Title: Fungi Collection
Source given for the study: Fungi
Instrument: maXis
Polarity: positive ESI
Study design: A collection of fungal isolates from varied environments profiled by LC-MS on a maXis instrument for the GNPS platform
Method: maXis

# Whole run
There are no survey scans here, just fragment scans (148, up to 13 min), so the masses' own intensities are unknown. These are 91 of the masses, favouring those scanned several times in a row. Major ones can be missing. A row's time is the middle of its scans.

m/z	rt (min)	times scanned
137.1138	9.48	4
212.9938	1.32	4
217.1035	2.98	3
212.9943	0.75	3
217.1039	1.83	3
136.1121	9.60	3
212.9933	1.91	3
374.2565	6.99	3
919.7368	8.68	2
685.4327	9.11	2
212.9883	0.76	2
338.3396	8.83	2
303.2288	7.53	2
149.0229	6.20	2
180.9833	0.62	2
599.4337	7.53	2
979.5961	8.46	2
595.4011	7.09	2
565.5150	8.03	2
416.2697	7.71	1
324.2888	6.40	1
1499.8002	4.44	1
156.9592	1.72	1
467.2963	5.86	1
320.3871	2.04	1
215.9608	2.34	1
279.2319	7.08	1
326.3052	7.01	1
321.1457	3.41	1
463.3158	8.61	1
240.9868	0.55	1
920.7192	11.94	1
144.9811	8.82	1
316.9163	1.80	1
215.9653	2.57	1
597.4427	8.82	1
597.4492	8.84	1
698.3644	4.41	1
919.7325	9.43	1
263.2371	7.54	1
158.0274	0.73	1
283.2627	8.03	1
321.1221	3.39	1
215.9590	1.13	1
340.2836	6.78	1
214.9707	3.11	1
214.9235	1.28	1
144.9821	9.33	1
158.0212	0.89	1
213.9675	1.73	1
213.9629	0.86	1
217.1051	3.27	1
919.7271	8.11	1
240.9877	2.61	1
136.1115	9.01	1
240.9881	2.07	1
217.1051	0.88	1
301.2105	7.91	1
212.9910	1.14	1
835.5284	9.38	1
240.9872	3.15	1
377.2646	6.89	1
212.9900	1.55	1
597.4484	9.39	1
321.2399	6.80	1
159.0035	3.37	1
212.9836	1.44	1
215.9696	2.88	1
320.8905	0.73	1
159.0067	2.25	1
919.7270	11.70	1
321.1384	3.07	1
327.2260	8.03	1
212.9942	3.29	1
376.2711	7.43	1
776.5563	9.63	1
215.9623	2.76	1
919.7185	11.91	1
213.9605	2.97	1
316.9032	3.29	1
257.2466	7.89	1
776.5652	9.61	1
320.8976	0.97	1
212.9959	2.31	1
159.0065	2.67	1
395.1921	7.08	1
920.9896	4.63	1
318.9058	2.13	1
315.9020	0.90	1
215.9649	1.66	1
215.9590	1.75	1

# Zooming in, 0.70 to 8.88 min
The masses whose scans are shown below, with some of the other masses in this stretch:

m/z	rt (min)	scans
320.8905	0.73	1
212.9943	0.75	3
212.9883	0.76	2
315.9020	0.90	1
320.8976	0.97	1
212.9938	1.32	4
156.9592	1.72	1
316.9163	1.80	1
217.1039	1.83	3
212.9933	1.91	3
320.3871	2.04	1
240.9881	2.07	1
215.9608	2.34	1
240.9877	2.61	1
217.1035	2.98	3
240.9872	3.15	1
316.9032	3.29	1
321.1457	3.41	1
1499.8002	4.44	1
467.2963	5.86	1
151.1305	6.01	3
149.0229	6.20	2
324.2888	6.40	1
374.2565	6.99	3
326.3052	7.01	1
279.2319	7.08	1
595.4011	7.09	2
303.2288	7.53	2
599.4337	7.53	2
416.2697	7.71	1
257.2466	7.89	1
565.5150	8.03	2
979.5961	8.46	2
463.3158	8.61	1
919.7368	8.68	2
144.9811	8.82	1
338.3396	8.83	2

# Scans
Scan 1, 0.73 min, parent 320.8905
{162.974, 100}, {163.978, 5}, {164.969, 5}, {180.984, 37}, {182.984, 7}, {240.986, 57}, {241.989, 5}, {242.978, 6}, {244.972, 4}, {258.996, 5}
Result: Likely inorganic or metal-containing ion. (p = 0.80)

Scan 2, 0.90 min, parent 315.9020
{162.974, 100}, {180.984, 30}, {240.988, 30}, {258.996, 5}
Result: Likely inorganic or metal-containing ion. (p = 0.80)

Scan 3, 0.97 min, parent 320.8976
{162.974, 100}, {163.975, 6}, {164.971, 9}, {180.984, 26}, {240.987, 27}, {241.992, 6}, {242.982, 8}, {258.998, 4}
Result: Likely inorganic or metal-containing ion. (p = 0.80)

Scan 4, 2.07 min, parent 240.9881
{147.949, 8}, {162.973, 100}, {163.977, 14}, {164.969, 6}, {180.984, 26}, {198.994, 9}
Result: Likely inorganic or metal-containing ion. (p = 0.80)

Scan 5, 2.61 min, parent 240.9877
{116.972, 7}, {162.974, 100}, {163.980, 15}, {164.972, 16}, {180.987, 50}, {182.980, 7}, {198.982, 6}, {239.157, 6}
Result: Likely inorganic or metal-containing ion. (p = 0.80)

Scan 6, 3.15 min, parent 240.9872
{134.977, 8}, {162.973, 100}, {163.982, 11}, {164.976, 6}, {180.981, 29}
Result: Likely inorganic or metal-containing ion. (p = 0.80)

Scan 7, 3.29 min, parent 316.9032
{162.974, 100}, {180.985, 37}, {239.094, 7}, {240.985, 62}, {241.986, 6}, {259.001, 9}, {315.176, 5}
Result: Likely inorganic or metal-containing ion. (p = 0.80)

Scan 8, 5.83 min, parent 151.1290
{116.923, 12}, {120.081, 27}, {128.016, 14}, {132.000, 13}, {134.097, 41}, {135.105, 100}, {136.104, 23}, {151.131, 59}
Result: No confident match or formula.

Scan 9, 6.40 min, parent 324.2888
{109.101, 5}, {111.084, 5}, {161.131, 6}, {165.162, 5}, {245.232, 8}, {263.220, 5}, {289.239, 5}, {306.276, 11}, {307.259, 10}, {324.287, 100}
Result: Mass differences fit H2O to 306.276. Ion formula C20H38NO2+; adduct and structure open.

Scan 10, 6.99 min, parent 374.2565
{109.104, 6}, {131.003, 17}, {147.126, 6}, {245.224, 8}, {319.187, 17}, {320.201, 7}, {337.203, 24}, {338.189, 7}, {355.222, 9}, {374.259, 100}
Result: Small ions: 147.126 C5H15N4O+.

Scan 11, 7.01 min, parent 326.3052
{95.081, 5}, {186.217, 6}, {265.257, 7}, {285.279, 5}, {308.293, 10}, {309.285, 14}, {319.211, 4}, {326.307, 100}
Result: Mass differences fit H2O to 308.293. Ion formula C20H40NO2+; adduct and structure open.

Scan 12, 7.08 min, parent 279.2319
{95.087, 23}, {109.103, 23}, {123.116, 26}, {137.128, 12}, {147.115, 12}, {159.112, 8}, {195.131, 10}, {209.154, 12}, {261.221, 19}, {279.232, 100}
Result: Mass differences fit H2O to 261.221. Assigned ions: 261.221 C18H29O+, 123.116 C9H15+. Ion formula C18H31O2+; adduct and structure open.

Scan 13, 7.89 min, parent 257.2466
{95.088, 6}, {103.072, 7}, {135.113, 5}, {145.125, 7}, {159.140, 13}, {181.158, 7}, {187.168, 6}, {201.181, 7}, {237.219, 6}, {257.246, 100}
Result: Tentative composition C16H33O2+.

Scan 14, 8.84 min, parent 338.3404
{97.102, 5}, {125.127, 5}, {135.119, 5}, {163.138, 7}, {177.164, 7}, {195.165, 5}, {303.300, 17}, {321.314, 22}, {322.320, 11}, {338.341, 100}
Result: Mass differences fit NH3 to 321.314. Assigned product ions: 321.314 C22H41O+, 177.164 C13H21+, 97.102 C7H13+. Probably FA 22:1 amide, C22H43NO, as [M+H]+. (p = 0.74)

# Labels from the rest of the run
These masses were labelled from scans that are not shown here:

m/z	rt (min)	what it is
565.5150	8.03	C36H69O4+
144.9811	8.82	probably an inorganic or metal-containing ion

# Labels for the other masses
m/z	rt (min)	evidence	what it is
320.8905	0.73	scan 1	probably an inorganic or metal-containing ion
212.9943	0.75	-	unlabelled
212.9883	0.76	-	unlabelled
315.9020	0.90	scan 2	probably an inorganic or metal-containing ion
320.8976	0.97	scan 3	probably an inorganic or metal-containing ion
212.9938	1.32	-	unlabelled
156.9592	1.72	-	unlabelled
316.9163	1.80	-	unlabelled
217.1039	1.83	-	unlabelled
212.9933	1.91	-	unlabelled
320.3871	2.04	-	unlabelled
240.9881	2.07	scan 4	probably an inorganic or metal-containing ion
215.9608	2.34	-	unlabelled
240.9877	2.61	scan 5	probably an inorganic or metal-containing ion
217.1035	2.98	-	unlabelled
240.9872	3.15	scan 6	probably an inorganic or metal-containing ion
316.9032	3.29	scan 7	probably an inorganic or metal-containing ion
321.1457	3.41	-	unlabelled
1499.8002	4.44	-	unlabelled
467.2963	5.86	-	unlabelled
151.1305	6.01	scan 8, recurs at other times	unlabelled (perhaps background, or a peak's tail)
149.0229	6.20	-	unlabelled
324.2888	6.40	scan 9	probably C20H38NO2+
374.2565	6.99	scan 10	unlabelled
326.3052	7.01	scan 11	probably C20H40NO2+
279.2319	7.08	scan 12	probably C18H31O2+
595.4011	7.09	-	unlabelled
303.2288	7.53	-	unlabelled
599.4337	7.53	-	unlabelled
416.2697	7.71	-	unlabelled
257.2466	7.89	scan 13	tentatively C16H33O2+
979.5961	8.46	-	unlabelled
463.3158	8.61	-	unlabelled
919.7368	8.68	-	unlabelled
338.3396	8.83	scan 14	likely FA 22:1 amide, C22H43NO [M+H]+, usually a lab contaminant